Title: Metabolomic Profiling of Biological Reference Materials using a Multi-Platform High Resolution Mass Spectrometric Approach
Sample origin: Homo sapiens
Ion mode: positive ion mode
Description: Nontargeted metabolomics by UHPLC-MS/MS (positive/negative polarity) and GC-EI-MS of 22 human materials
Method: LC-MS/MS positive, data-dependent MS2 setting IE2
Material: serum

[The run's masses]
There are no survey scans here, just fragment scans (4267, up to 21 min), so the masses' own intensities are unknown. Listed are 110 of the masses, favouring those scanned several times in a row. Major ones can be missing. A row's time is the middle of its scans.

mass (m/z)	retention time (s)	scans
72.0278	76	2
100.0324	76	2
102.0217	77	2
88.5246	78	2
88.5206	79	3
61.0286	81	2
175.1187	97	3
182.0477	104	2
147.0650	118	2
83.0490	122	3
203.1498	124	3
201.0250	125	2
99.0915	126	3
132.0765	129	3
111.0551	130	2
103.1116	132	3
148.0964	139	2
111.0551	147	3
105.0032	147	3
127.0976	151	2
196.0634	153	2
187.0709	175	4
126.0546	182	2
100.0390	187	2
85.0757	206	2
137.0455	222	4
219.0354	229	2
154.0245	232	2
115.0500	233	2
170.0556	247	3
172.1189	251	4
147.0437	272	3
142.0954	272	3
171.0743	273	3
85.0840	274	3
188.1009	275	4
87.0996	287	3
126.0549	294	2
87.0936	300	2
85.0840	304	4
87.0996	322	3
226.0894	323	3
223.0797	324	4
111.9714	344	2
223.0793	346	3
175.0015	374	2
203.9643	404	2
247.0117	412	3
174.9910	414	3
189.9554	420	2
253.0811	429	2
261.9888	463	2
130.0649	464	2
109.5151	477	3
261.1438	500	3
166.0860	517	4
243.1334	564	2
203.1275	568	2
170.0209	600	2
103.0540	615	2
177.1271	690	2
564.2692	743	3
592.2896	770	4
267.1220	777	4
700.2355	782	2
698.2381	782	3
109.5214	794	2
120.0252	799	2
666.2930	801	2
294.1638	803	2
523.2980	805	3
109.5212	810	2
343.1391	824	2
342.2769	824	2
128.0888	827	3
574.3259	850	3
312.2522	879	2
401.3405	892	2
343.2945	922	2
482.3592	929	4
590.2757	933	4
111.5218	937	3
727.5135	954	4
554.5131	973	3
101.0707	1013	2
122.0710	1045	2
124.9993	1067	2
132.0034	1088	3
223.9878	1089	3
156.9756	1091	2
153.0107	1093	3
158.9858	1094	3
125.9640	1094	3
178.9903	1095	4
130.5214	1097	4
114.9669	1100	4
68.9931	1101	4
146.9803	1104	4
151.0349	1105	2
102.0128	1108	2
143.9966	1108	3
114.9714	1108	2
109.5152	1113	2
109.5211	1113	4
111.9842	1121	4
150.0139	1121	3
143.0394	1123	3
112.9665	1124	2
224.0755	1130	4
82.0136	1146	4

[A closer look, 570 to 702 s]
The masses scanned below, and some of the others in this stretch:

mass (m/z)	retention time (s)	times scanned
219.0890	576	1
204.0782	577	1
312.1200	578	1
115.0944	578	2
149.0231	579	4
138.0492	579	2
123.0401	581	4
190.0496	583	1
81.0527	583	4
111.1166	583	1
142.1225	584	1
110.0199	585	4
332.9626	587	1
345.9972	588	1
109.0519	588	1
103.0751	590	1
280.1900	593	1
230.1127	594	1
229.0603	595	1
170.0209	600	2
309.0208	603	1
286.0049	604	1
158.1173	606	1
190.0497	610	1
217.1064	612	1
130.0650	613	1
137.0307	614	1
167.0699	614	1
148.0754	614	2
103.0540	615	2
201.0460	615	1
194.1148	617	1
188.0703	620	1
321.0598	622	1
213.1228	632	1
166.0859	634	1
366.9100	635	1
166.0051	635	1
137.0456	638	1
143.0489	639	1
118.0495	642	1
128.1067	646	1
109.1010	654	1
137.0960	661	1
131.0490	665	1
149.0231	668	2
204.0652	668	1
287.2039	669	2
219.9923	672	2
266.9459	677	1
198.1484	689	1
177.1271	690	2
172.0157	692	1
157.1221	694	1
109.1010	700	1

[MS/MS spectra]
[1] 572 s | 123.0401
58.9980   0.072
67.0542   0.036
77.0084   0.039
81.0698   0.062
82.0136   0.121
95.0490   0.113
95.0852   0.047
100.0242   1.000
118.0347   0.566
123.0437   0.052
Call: Reads as magnesium adduct ion (MgC4H7N2O+).

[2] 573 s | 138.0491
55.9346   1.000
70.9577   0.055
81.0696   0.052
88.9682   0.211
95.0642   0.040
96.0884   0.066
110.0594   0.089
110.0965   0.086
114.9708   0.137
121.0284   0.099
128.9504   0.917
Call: No formula scored well. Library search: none.

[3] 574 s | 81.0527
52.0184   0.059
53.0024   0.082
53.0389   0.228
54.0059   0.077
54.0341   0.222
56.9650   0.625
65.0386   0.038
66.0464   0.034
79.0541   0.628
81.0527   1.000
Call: No formula scored well. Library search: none.

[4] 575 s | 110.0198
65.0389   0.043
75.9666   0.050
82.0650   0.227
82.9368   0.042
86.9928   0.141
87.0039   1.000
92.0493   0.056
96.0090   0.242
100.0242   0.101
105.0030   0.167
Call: Likely inorganic or metal-containing ion. A better scan would help confirm this.

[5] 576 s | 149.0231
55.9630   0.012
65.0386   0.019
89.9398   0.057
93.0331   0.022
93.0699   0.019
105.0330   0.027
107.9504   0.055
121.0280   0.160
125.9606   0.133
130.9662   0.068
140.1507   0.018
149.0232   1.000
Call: Likely inorganic or metal-containing ion.

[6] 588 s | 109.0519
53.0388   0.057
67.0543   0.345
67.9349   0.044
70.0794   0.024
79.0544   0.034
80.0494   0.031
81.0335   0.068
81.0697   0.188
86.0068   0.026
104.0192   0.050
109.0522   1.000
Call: By mass alone: 81.0335 C5H5O+, 80.0494 C5H6N+, 79.0544 C6H7+, 67.0543 C5H7+, 53.0388 C4H5+. No formula scored well. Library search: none.

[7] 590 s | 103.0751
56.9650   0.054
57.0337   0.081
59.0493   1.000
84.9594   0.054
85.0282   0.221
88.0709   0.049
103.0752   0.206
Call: The ion is C5H11O2+.
Possible structures for C5H10O2 [M+H]+ (probability):
2,4-Dimethyl-1,3-dioxolane, CC1COC(C)O1 0.18
something else 0.82
Fragment ions:
57.0337 C3H5O+ loss of C2H6O
59.0493 C3H7O+ loss of C2H4O
103.0752 C5H11O2+ (precursor)

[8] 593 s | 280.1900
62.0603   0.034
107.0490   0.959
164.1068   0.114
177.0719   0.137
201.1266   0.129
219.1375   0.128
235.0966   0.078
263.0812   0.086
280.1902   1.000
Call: Ion C16H26NO3+, likely [M+H]+ of C16H25NO3; structure open.
Possible structures for C16H25NO3 [M+H]+ (probability):
C[N+](C)([O-])CC(c1ccc(O)cc1)C1(O)CCCCC1 0.35
4-[(4-pentoxyphenyl)methylamino]butanoic acid, CCCCCOc1ccc(CNCCCC(=O)O)cc1 0.08
4-methyl-2-[(4-propoxyphenyl)methylamino]pentanoic acid, CCCOc1ccc(CNC(CC(C)C)C(=O)O)cc1 0.04
something else 0.53
Fragment ions:
107.0490 C7H7O+
164.1068 C10H14NO+
201.1266 C14H17O+
219.1375 C14H19O2+ loss of C2H7NO
280.1902 C16H26NO3+ (precursor)

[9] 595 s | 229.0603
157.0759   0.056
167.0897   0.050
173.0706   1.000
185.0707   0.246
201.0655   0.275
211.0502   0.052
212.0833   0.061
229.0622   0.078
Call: Ion C12H9N2O3+, likely [M+H]+ of C12H8N2O3; structure open.
Fragment ions:
157.0759 C10H9N2+ loss of C2O3
173.0706 C10H9N2O+ loss of C2O2
185.0707 C11H9N2O+ loss of CO2
201.0655 C11H9N2O2+ loss of CO
211.0502 C12H7N2O2+ loss of H2O
229.0622 C12H9N2O3+ (precursor)

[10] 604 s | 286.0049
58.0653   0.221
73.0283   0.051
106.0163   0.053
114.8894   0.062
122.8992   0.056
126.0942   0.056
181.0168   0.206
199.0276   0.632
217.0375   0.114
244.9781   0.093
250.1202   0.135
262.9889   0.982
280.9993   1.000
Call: By mass alone: 73.0283 C3H5O2+, 58.0653 C3H8N+. No formula scored well. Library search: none.

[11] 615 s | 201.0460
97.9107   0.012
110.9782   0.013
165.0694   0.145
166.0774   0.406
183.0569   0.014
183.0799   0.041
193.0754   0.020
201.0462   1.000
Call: The ion is C13H10Cl+. Class: Benzene and substituted derivatives.
Fragment ions:
165.0694 C13H9+ loss of HCl
166.0774 C13H10+•
201.0462 C13H10Cl+ (precursor)

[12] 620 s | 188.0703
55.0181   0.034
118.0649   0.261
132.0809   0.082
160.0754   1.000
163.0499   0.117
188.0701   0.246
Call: The ion is C11H10NO2+.
Fragment ions:
118.0649 C8H8N+ loss of C3H2O2
132.0809 C9H10N+ loss of C2O2
160.0754 C10H10NO+ loss of CO
188.0701 C11H10NO2+ (precursor)

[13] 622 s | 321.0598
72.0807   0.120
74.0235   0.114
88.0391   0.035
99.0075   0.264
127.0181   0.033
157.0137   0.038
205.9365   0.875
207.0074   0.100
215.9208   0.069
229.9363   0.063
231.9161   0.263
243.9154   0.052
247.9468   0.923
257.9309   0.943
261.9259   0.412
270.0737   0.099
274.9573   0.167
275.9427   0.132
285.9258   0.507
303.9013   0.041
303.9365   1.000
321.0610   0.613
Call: Likely inorganic or metal-containing ion.

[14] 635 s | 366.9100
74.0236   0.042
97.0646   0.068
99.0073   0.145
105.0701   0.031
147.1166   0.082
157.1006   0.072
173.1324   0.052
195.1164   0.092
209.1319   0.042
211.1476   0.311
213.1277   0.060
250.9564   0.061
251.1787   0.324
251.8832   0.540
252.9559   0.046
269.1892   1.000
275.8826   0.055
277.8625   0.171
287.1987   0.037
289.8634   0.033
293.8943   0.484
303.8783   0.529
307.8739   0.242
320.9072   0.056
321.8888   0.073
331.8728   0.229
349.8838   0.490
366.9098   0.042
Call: Losses from the precursor: NH3 to 349.8838, H2O + NH3 to 331.8728. By mass alone: 157.1006 C12H13+, 147.1166 C11H15+, 99.0073 C4H3O3+, 97.0646 C6H9O+. No formula scored well. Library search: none.

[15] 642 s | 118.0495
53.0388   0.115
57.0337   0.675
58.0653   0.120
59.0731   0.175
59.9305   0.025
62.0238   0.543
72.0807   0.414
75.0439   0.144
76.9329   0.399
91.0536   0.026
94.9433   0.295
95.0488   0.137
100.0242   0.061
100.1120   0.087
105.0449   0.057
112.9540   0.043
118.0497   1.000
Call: Ion C4H8NO3+, likely [M+H]+ of C4H7NO3; structure open.

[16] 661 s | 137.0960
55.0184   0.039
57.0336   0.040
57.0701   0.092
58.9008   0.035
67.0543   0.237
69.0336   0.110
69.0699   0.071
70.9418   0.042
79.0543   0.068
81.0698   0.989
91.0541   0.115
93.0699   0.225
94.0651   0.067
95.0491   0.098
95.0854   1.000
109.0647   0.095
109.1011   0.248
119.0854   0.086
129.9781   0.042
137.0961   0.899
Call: The ion is C9H13O+.
Possible structures for C9H12O [M+H]+ (probability):
4-Ethyl-2-methylphenol, CCc1ccc(O)c(C)c1 0.05
2-Ethyl-6-methylphenol, CCc1cccc(C)c1O 0.04
Cc1ccc(C(C)O)cc1 0.04
2-Ethyl-4-methylphenol, CCc1cc(C)ccc1O 0.03
something else 0.84
Fragment ions:
57.0701 C4H9+ loss of C5H4O
67.0543 C5H7+ loss of C4H6O
69.0336 C4H5O+ loss of C5H8
69.0699 C5H9+ loss of C4H4O
79.0543 C6H7+ loss of C3H6O
81.0698 C6H9+ loss of C3H4O
91.0541 C7H7+ loss of C2H6O
93.0699 C7H9+ loss of C2H4O
95.0491 C6H7O+ loss of C3H6
95.0854 C7H11+ loss of C2H2O
109.0647 C7H9O+ loss of C2H4
109.1011 C8H13+ loss of CO
119.0854 C9H11+ loss of H2O
137.0961 C9H13O+ (precursor)

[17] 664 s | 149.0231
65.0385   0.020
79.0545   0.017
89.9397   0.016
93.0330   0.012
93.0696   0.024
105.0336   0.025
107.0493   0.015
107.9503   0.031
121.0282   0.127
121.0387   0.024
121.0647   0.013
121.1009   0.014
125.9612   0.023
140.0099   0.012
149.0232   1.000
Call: The ion is C8H5O3+.

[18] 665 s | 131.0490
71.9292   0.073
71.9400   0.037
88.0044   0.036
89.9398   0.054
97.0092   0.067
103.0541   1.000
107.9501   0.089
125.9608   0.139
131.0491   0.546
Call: The ion is C9H7O+.
Possible structures for C9H8O2 [M+H-H2O]+ (probability):
Cinnamic acid, O=C(O)C=Cc1ccccc1 0.37
something else 0.63
Fragment ions:
103.0541 C8H7+ loss of CO
131.0491 C9H7O+ (precursor)

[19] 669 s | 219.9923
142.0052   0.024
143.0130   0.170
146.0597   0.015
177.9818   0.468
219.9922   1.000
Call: Ion C8H8Cl2NO2+, likely [M+H]+ of C8H7Cl2NO2; structure open.
Possible structures for C8H7Cl2NO2 [M+H]+ (probability):
N-(3,5-dichloro-4-hydroxyphenyl)acetamide, CC(=O)Nc1cc(Cl)c(O)c(Cl)c1 0.46
N-(2,5-dichloro-4-hydroxyphenyl)acetamide, CC(=O)Nc1cc(Cl)c(O)cc1Cl 0.03
something else 0.51
Fragment ions:
142.0052 C6H5ClNO+ loss of C2H3ClO
143.0130 C6H6ClNO+•
177.9818 C6H6Cl2NO+ loss of C2H2O
219.9922 C8H8Cl2NO2+ (precursor)

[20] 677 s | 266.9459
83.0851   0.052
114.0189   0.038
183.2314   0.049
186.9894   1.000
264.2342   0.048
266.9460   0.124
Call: Losses from the precursor: SO3 to 186.9894. No formula scored well. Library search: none.

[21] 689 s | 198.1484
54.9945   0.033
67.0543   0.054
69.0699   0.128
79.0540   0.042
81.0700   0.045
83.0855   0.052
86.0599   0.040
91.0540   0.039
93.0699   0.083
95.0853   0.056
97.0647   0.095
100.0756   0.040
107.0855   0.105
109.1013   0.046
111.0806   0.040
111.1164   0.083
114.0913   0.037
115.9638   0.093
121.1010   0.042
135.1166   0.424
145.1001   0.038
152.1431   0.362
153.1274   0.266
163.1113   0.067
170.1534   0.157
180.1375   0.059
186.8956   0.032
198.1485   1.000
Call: The ion is C11H20NO2+.
Fragment ions:
67.0543 C5H7+
69.0699 C5H9+
79.0540 C6H7+
81.0700 C6H9+
83.0855 C6H11+
86.0599 C4H8NO+
91.0540 C7H7+
93.0699 C7H9+
95.0853 C7H11+
97.0647 C6H9O+
100.0756 C5H10NO+ loss of C6H10O
107.0855 C8H11+ loss of C3H9NO2
109.1013 C8H13+ loss of C3H7NO2
111.0806 C7H11O+ loss of C4H9NO
111.1164 C8H15+ loss of C3H5NO2
114.0913 C6H12NO+ loss of C5H8O
121.1010 C9H13+ loss of C2H7NO2
135.1166 C10H15+ loss of CH5NO2
145.1001 C11H13+ loss of 2 H2O + NH3
152.1431 C10H18N+ loss of CH2O2
153.1274 C10H17O+ loss of CH3NO
163.1113 C11H15O+ loss of H2O + NH3
170.1534 C10H20NO+ loss of CO
180.1375 C11H18NO+ loss of H2O
198.1485 C11H20NO2+ (precursor)

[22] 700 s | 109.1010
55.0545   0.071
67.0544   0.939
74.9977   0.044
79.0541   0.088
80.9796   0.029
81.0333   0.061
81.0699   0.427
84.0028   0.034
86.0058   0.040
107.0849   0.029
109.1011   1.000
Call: The ion is C8H13+.
Fragment ions:
55.0545 C4H7+ loss of C4H6
67.0544 C5H7+ loss of C3H6
79.0541 C6H7+ loss of C2H6
81.0699 C6H9+ loss of C2H4
109.1011 C8H13+ (precursor)

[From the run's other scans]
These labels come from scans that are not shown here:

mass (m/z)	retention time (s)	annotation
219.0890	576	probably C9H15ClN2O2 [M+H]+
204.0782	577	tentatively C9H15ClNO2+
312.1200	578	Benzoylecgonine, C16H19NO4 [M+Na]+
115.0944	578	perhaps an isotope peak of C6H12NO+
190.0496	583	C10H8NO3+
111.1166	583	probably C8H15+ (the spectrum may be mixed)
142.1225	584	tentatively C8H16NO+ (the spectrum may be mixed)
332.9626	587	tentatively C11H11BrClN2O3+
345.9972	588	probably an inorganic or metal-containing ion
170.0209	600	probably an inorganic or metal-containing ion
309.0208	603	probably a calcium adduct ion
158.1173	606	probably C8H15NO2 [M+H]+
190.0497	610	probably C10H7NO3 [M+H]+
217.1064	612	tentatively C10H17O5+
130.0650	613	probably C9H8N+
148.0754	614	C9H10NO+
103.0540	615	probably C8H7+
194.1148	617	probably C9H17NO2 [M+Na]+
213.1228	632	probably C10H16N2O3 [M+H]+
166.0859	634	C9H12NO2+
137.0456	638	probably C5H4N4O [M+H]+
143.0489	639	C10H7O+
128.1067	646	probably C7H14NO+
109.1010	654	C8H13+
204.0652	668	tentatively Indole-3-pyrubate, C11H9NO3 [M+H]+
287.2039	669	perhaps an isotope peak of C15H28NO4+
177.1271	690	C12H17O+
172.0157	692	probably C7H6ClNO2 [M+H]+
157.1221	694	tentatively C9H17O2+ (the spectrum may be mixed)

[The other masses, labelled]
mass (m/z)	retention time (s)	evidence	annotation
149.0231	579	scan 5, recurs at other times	probably an inorganic or metal-containing ion (perhaps background, or a peak's tail)
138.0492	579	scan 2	unknown
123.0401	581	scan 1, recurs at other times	probably a magnesium adduct ion (perhaps background, or a peak's tail)
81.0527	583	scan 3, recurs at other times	unknown (perhaps background, or a peak's tail)
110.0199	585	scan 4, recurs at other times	probably an inorganic or metal-containing ion (perhaps background, or a peak's tail)
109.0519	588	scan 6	unknown
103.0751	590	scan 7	C5H11O2+
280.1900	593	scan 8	probably C16H25NO3 [M+H]+
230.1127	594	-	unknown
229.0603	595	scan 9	probably C12H8N2O3 [M+H]+
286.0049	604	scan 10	unknown
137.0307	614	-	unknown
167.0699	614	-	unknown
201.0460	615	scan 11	C13H10Cl+
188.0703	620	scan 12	C11H10NO2+
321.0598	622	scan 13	probably an inorganic or metal-containing ion
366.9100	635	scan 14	unknown
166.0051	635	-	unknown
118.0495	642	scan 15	probably C4H7NO3 [M+H]+
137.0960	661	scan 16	C9H13O+
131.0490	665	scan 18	C9H7O+
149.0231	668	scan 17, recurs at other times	probably C8H5O3+ (perhaps background, or a peak's tail)
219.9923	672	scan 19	probably C8H7Cl2NO2 [M+H]+
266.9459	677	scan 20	unknown
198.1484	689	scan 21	C11H20NO2+
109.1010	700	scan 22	C8H13+